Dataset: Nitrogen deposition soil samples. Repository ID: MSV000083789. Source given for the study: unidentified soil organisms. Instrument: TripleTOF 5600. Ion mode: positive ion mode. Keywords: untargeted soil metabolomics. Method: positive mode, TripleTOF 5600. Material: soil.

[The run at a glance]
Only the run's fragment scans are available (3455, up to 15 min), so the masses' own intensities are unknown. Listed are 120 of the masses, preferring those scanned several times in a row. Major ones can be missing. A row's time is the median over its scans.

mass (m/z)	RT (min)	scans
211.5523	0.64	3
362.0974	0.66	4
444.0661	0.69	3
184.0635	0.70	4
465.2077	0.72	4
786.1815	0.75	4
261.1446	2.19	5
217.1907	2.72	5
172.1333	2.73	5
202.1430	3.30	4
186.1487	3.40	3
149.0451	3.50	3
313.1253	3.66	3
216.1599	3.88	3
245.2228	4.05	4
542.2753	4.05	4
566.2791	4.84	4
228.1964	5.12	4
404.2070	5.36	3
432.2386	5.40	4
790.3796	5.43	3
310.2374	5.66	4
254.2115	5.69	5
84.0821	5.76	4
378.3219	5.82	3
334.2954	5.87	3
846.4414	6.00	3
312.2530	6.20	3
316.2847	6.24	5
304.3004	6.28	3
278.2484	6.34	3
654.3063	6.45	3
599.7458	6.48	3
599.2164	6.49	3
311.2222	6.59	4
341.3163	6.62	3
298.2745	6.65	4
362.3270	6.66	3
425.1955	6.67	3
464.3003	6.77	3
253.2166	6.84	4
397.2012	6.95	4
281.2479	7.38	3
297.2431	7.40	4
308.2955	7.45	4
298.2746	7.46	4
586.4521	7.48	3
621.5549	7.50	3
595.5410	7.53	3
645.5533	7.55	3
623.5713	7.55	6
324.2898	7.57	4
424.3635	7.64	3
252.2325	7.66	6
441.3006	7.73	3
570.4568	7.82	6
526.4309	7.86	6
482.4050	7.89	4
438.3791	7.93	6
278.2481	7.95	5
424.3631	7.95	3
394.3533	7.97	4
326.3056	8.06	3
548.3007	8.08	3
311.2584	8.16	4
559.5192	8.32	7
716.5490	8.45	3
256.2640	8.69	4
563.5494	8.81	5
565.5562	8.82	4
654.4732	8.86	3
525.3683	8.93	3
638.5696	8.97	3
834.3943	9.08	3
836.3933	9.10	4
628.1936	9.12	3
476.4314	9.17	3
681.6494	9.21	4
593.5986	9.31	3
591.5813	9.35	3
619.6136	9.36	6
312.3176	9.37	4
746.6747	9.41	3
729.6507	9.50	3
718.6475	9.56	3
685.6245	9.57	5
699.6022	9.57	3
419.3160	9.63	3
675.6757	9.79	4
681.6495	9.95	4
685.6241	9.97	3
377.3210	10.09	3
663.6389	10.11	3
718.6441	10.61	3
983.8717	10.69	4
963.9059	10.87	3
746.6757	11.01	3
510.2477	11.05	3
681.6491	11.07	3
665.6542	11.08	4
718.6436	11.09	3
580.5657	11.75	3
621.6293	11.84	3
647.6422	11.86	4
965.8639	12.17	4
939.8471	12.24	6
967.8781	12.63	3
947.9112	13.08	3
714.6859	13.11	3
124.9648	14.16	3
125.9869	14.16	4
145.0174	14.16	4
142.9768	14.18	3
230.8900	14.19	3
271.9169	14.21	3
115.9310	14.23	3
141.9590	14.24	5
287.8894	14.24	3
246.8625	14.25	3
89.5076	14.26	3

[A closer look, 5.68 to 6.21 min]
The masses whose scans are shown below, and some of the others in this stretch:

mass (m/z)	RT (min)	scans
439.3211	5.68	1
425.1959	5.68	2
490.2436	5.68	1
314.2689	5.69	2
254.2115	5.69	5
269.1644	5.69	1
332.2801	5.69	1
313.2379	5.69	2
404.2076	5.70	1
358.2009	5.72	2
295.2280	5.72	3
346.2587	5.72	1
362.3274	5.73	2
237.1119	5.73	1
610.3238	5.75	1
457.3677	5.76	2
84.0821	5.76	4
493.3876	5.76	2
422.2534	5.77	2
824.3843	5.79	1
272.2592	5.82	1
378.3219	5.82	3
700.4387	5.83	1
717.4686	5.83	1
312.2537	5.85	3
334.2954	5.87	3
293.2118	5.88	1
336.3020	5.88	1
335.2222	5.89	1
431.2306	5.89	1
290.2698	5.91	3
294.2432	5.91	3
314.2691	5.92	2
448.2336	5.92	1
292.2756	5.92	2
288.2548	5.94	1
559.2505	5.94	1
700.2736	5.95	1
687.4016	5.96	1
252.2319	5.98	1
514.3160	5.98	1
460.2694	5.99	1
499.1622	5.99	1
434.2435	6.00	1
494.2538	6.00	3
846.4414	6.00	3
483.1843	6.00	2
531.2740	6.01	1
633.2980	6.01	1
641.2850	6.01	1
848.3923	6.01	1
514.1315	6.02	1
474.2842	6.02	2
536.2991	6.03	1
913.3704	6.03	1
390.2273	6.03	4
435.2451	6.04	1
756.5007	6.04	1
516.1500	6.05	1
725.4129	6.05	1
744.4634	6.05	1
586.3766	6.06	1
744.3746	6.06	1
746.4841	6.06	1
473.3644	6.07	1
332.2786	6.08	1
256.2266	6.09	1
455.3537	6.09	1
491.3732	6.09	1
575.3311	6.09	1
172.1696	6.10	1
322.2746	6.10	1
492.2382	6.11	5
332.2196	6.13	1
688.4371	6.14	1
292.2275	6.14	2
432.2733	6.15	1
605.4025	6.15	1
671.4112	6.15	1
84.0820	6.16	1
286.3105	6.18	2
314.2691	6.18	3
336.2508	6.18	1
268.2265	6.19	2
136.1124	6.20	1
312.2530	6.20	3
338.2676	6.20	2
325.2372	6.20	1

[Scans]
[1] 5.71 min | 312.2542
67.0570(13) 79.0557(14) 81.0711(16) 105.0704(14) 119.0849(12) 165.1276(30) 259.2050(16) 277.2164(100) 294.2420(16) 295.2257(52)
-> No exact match. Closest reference: 5-(1,2,4a,5-tetramethyl-7-oxo-3,4,8,8a-tetrahydro-2H-naphthalen-1-yl)-3-methylpentanoic acid, CC1=CC(=O)CC2C1(C)CCC(C)C2(C)CCC(C)CC(=O)O ([M+NH4]+ 338.2690), shifted by -26.0157 (-C2H2). So [M+NH4]+ of C18H30O3. Treat the relationship as a lead only.
Peaks: 79.0557: C6H7+ | 81.0711: C6H9+ | 105.0704: C8H9+ | 119.0849: C9H11+ | 165.1276: C11H17O+ | 259.2050: C18H27O+ (2 H2O + NH3 lost) | 277.2164: C18H29O2+ (H2O + NH3 lost) | 295.2257: C18H31O3+ (NH3 lost)

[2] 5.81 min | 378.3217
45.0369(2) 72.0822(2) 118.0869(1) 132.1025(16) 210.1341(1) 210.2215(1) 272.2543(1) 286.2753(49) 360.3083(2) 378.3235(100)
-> Ion formula C20H44NO5+; adduct and structure open.
Ranked candidates for C20H44NO5 [M]+: CCCCCCCCCCCC[N+](CCO)(CC(O)CO)CC(O)CO (in silico) 20% | other 80%
Peaks: 72.0822: C4H10N+ | 132.1025: C6H14NO2+ | 286.2753: C17H36NO2+ (C3H8O3 lost) | 360.3083: C20H42NO4+ (H2O lost) | 378.3235: precursor

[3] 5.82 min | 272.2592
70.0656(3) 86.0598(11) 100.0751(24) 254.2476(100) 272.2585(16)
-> Ion formula C16H34NO2+; adduct and structure open. Possibly formed in the source.
Peaks: 86.0598: C4H8NO+ | 100.0751: C5H10NO+ | 254.2476: C16H32NO+ (H2O lost) | 272.2585: precursor

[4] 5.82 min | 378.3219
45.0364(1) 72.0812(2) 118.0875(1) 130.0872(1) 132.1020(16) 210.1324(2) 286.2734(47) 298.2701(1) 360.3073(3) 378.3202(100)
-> Ion formula C20H44NO5+; adduct and structure open.
Ranked candidates for C20H44NO5 [M]+: CCCCCCCCCCCC[N+](CCO)(CC(O)CO)CC(O)CO (in silico) 20% | other 80%
Peaks: 72.0812: C4H10N+ | 132.1020: C6H14NO2+ | 286.2734: C17H36NO2+ (C3H8O3 lost) | 378.3202: precursor

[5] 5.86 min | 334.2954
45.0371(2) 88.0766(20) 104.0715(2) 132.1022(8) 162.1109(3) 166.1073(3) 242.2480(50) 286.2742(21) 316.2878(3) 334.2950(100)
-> C18H40NO4+; most likely C18H39NO4 as [M+H]+. No structure assigned. Likely class: Organonitrogen compounds.
Ranked candidates for C18H39NO4 [M+H]+: CCCCCCCCCCCC[N+]([O-])(CCO)CCOCCO (in silico) 12% | 3-[2,3-dihydroxypropyl(dodecyl)amino]propane-1,2-diol, CCCCCCCCCCCCN(CC(O)CO)CC(O)CO 11% | other 77%
Peaks: 88.0766: C4H10NO+ | 104.0715: C4H10NO2+ | 132.1022: C6H14NO2+ | 166.1073: C6H16NO4+ | 242.2480: C15H32NO+ (C3H8O3 lost) | 286.2742: C17H36NO2+ (CH4O2 lost) | 316.2878: C18H38NO3+ (H2O lost) | 334.2950: precursor

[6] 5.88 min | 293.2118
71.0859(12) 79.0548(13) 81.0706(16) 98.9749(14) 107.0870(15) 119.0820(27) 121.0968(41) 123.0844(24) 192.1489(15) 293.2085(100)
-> Small ions: 107.0870 C8H11+, 81.0706 C6H9+, 79.0548 C6H7+, 71.0859 C5H11+.

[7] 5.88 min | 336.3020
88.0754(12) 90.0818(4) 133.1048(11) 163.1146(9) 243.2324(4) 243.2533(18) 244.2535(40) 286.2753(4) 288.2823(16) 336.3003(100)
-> Best ion formula, uncertain: C18H40NO4+. The selected precursor is its M+2 isotope peak.

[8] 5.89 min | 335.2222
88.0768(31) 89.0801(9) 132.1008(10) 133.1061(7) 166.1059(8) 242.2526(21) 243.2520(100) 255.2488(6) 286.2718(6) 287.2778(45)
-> Best ion formula, uncertain: C18H32NaO4+. Another ion of the same compound would help confirm this.

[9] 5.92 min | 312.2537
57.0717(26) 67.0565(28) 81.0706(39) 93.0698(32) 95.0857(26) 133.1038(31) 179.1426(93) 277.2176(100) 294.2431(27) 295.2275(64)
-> Ion formula C18H34NO3+; adduct and structure open.
Peaks: 81.0706: C6H9+ | 93.0698: C7H9+ | 95.0857: C7H11+ | 179.1426: C12H19O+ | 277.2176: C18H29O2+ (H2O + NH3 lost) | 294.2431: C18H32NO2+ (H2O lost) | 295.2275: C18H31O3+ (NH3 lost)

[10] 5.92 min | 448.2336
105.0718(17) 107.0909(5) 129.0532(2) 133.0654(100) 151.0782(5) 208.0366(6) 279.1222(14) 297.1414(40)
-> C24H34NO7+; most likely C24H30O7 as [M+NH4]+. No structure assigned.
Peaks: 133.0654: C9H9O+ | 279.1222: C15H19O5+

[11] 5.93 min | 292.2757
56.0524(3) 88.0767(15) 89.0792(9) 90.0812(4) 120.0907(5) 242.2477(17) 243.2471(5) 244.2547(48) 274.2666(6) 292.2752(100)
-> Neutral losses: H2O to 274.2666. Small ions: 88.0767 C4H10NO+.

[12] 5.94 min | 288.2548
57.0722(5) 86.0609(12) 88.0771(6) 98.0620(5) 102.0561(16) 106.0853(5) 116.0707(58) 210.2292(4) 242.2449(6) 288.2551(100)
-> [M+H]+ of C16H33NO3; a weak lead is 2-(dodecylamino)-3-hydroxybutanoic acid, CCCCCCCCCCCCNC(C(=O)O)C(C)O or something close to it.
Peaks: 86.0609: C4H8NO+ | 88.0771: C4H10NO+ | 102.0561: C4H8NO2+ | 106.0853: C4H12NO2+ | 116.0707: C5H10NO2+ | 288.2551: precursor

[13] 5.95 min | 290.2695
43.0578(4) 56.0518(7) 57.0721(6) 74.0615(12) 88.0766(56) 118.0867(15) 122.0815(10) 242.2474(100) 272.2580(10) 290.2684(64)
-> [M+H]+ of C16H35NO3; a weak lead is N,N-bis(2-hydroxyethyl)dodecan-1-amine oxide, CCCCCCCCCCCC[N+]([O-])(CCO)CCO or something close to it. Likely class: Organonitrogen compounds.
Peaks: 74.0615: C3H8NO+ | 88.0766: C4H10NO+ | 118.0867: C5H12NO2+ | 122.0815: C4H12NO3+ | 242.2474: C15H32NO+ (CH4O2 lost) | 272.2580: C16H34NO2+ (H2O lost) | 290.2684: precursor

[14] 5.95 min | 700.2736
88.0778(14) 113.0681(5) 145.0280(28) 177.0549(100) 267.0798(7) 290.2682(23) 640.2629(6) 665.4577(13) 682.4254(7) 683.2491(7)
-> Formula candidates: C34H42N3O13+ 0.09.

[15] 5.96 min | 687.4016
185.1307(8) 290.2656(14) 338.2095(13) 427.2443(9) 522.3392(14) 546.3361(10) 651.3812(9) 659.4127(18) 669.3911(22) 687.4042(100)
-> Neutral losses: H2O to 669.3911, 2 H2O to 651.3812.

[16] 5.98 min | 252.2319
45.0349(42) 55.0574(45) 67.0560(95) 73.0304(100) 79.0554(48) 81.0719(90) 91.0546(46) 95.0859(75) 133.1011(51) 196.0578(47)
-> Best ion formula, uncertain: C16H30NO+. Another ion of the same compound would help confirm this. Some main peaks are unassigned, so the spectrum may be mixed.

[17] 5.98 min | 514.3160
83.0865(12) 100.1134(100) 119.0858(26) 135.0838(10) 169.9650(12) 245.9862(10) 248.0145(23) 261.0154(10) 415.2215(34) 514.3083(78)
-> Small ions: 119.0858 C9H11+, 100.1134 C6H14N+, 83.0865 C6H11+.

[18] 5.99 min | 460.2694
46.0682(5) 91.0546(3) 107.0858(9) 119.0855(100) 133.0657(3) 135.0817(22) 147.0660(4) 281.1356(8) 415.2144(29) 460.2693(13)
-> Neutral losses: C2H7N to 415.2144. Small ions: 135.0817 C9H11O+, 107.0858 C8H11+. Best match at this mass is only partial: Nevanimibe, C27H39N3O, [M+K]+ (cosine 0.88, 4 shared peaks).

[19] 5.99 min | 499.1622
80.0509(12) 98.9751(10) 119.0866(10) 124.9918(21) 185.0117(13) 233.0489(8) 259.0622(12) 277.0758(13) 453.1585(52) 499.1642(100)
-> Neutral losses: CH2O2 to 453.1585. Small ions: 119.0866 C9H11+, 80.0509 C5H6N+.

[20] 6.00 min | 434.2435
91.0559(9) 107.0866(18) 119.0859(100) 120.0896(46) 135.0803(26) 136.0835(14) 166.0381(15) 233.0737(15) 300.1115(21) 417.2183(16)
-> Neutral losses: NH3 to 417.2183. Small ions: 119.0859 C9H11+, 107.0866 C8H11+.

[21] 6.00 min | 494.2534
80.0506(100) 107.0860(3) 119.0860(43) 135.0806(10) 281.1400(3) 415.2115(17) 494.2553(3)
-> Small ions: 119.0860 C9H11+, 80.0506 C5H6N+. Formula candidates: C29H36NO6+ 0.40.

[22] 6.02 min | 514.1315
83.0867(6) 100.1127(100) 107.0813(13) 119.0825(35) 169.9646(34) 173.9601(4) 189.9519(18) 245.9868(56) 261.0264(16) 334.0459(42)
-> Small ions: 100.1127 C6H14N+, 83.0867 C6H11+.

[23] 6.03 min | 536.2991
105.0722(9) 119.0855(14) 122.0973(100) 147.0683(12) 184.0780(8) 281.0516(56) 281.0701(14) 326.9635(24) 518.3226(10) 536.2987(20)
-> Best ion formula, uncertain: C30H43NNaO6+. Another ion of the same compound would help confirm this.
Peaks: 119.0855: C9H11+ | 122.0973: C8H12N+ | 536.2987: precursor

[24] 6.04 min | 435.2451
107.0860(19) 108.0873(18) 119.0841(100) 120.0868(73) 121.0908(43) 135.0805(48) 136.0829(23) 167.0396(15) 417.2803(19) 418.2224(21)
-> Small ions: 107.0860 C8H11+.

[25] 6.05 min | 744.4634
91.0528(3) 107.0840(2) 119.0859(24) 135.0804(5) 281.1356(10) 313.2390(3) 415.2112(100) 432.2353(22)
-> Small ions: 119.0859 C9H11+. Formula candidates: C40H67NNaO10+ 0.18.

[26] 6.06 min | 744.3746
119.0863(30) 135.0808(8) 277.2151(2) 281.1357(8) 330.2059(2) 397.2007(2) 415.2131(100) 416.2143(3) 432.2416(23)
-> Small ions: 119.0863 C9H11+. Formula candidates: C43H54NO10+ 0.11.

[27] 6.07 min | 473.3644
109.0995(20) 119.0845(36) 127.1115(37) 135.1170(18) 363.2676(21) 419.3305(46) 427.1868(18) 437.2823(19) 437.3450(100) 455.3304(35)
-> Neutral losses: 2 H2O to 437.3450, 3 H2O to 419.3305. Small ions: 135.1170 C10H15+.

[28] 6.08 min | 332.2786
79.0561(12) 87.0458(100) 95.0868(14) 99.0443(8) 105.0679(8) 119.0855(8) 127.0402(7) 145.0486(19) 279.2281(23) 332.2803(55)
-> Best ion formula, uncertain: C18H38NO4+. Another ion of the same compound would help confirm this. Some main peaks are unassigned, so the spectrum may be mixed.

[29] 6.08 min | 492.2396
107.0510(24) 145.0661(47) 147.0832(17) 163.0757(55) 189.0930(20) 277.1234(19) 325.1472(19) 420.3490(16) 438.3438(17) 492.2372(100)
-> Ion formula C29H34NO6+; adduct and structure open.
Peaks: 145.0661: C10H9O+ | 163.0757: C10H11O2+ | 189.0930: C12H13O2+ | 277.1234: C19H17O2+ | 492.2372: precursor

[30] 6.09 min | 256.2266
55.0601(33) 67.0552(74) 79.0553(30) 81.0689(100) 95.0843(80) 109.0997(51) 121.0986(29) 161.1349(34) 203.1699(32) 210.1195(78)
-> Best ion formula, uncertain: C15H30NO2+.
Peaks: 67.0552: C5H7+ | 79.0553: C6H7+ | 81.0689: C6H9+ | 95.0843: C7H11+

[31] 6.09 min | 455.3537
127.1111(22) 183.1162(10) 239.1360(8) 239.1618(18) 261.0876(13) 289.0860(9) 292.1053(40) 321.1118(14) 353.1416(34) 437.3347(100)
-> Best ion formula, uncertain: C30H47O3+. Another ion of the same compound would help confirm this. Some main peaks are unassigned, so the spectrum may be mixed.

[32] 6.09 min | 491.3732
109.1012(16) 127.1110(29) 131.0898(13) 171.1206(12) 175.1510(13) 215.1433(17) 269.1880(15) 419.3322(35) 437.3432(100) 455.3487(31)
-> C30H51O5+; most likely C30H50O5 as [M+H]+. No structure assigned.
Peaks: 109.1012: C8H13+ | 127.1110: C8H15O+ | 215.1433: C15H19O+ | 419.3322: C30H43O+ | 437.3432: C30H45O2+ (3 H2O lost)

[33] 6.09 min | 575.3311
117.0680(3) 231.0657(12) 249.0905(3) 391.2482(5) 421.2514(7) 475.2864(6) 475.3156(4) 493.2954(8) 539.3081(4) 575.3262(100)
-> Neutral losses: 2 H2O to 539.3081. Formula candidates: C27H53NaO9P+ 0.16.

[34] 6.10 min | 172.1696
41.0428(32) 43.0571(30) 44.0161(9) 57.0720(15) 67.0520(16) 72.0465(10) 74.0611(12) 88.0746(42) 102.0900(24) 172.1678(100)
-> Small ions: 88.0746 C4H10NO+, 74.0611 C3H8NO+.

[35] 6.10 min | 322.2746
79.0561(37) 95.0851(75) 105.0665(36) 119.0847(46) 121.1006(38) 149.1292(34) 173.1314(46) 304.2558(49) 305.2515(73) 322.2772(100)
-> Ion formula C20H36NO2+; adduct and structure open.

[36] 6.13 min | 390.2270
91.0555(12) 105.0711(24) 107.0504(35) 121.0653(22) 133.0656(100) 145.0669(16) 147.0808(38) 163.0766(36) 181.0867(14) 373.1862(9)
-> Ion formula C22H32NO5+; adduct and structure open.
Peaks: 91.0555: C7H7+ | 105.0711: C8H9+ | 107.0504: C7H7O+ | 121.0653: C8H9O+ | 133.0656: C9H9O+ | 147.0808: C10H11O+ | 163.0766: C10H11O2+ | 181.0867: C10H13O3+

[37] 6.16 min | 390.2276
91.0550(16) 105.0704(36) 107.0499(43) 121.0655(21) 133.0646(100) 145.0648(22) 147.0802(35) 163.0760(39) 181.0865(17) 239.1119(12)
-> Ion formula C22H32NO5+; adduct and structure open.
Peaks: 91.0550: C7H7+ | 105.0704: C8H9+ | 107.0499: C7H7O+ | 121.0655: C8H9O+ | 133.0646: C9H9O+ | 145.0648: C10H9O+ | 147.0802: C10H11O+ | 163.0760: C10H11O2+ | 181.0865: C10H13O3+

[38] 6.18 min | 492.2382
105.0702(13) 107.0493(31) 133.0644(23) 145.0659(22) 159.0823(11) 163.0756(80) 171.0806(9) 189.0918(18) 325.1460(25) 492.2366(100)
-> C29H34NO6+; most likely C29H30O6 as [M+NH4]+. No structure assigned.
Ranked candidates for C29H30O6 [M+NH4]+: c1ccc(OCC2CO2)c(Cc2cccc(Cc3ccccc3OCC3CO3)c2OCC2CO2)c1 9% | CC(c1ccc(OCC2CO2)cc1)(c1ccc(OCC2CO2)cc1)c1ccc(OCC2CO2)cc1 6% | c1cc(OCC2CO2)ccc1Cc1ccc(Cc2ccc(OCC3CO3)cc2)c(OCC2CO2)c1 4% | other 81%
Peaks: 105.0702: C8H9+ | 107.0493: C7H7O+ | 133.0644: C9H9O+ | 145.0659: C10H9O+ | 163.0756: C10H11O2+ | 171.0806: C12H11O+ | 189.0918: C12H13O2+ | 325.1460: C20H21O4+ | 492.2366: precursor

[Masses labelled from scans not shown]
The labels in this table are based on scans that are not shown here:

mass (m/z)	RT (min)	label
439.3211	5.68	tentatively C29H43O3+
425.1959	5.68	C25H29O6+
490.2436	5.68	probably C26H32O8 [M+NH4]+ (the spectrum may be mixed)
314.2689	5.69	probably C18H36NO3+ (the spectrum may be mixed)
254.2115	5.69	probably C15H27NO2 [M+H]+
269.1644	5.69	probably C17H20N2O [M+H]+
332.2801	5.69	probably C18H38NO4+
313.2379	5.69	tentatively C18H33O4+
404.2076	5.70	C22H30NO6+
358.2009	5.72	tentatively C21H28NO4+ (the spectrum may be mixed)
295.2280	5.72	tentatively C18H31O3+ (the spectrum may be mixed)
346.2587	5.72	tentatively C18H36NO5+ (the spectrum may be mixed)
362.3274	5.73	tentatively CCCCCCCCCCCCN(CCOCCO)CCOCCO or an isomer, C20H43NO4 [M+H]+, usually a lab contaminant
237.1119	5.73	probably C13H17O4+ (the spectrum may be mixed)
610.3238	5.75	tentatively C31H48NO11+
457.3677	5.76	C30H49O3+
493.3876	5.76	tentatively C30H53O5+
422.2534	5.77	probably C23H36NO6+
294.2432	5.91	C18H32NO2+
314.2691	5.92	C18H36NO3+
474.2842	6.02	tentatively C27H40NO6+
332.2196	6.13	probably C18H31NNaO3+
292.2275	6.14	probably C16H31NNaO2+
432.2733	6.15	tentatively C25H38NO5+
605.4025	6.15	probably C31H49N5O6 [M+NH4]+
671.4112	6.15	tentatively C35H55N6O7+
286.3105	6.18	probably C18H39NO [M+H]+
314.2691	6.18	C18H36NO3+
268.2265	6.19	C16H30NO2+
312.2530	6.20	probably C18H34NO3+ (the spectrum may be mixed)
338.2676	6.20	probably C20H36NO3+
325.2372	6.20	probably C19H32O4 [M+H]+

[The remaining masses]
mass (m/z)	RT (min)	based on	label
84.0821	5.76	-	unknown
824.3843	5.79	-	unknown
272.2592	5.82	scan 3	C16H34NO2+
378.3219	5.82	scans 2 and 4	C20H44NO5+
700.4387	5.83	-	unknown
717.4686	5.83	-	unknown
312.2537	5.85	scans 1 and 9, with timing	probably C18H30O3 [M+NH4]+, though it may just be [M+Na]+ of the molecule that gives 290.2698 (tentatively N,N-bis(2-hydroxyethyl)dodecan-1-amine oxide or an isomer), usually a lab contaminant
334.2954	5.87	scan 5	probably C18H39NO4 [M+H]+
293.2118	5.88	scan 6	unknown
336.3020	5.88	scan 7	perhaps an isotope peak of C18H40NO4+
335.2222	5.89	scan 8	tentatively C18H32NaO4+
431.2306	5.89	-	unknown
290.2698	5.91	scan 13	tentatively N,N-bis(2-hydroxyethyl)dodecan-1-amine oxide or an isomer, C16H35NO3 [M+H]+, usually a lab contaminant
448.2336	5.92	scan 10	probably C24H30O7 [M+NH4]+
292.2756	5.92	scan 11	unknown
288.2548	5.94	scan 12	tentatively 2-(dodecylamino)-3-hydroxybutanoic acid or an isomer, C16H33NO3 [M+H]+
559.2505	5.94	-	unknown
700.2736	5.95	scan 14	unknown
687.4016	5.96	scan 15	unknown
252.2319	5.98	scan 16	tentatively C16H30NO+ (the spectrum may be mixed)
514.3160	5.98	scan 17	unknown
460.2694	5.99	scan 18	unknown
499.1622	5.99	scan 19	unknown
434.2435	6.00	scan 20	unknown
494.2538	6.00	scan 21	unknown
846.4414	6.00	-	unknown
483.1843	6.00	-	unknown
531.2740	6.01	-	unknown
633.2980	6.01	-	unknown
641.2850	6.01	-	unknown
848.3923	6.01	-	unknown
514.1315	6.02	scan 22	unknown
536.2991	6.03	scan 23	tentatively C30H43NNaO6+
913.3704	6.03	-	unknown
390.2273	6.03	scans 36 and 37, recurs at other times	C22H32NO5+ (perhaps background, or a peak's tail)
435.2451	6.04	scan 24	unknown
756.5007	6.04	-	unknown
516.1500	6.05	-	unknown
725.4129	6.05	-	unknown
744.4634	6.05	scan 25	unknown
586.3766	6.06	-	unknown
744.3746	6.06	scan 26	unknown
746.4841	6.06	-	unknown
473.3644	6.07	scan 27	unknown
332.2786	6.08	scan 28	tentatively C18H38NO4+ (the spectrum may be mixed)
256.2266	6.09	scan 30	tentatively C15H30NO2+
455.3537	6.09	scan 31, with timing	probably [M+H-2H2O]+ of the molecule that gives 491.3732 (C30H50O5)
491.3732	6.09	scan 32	probably C30H50O5 [M+H]+
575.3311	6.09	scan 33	unknown
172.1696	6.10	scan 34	unknown
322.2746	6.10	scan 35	probably C20H36NO2+
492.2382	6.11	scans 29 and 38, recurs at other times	probably C29H30O6 [M+NH4]+ (perhaps background, or a peak's tail)
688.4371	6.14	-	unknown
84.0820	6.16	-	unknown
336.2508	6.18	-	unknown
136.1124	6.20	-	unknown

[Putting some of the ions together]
- At 6.09 min, 2 masses probably come from one molecule, C30H50O5: 491.3732 [M+H]+ and 455.3537 [M+H-2H2O]+.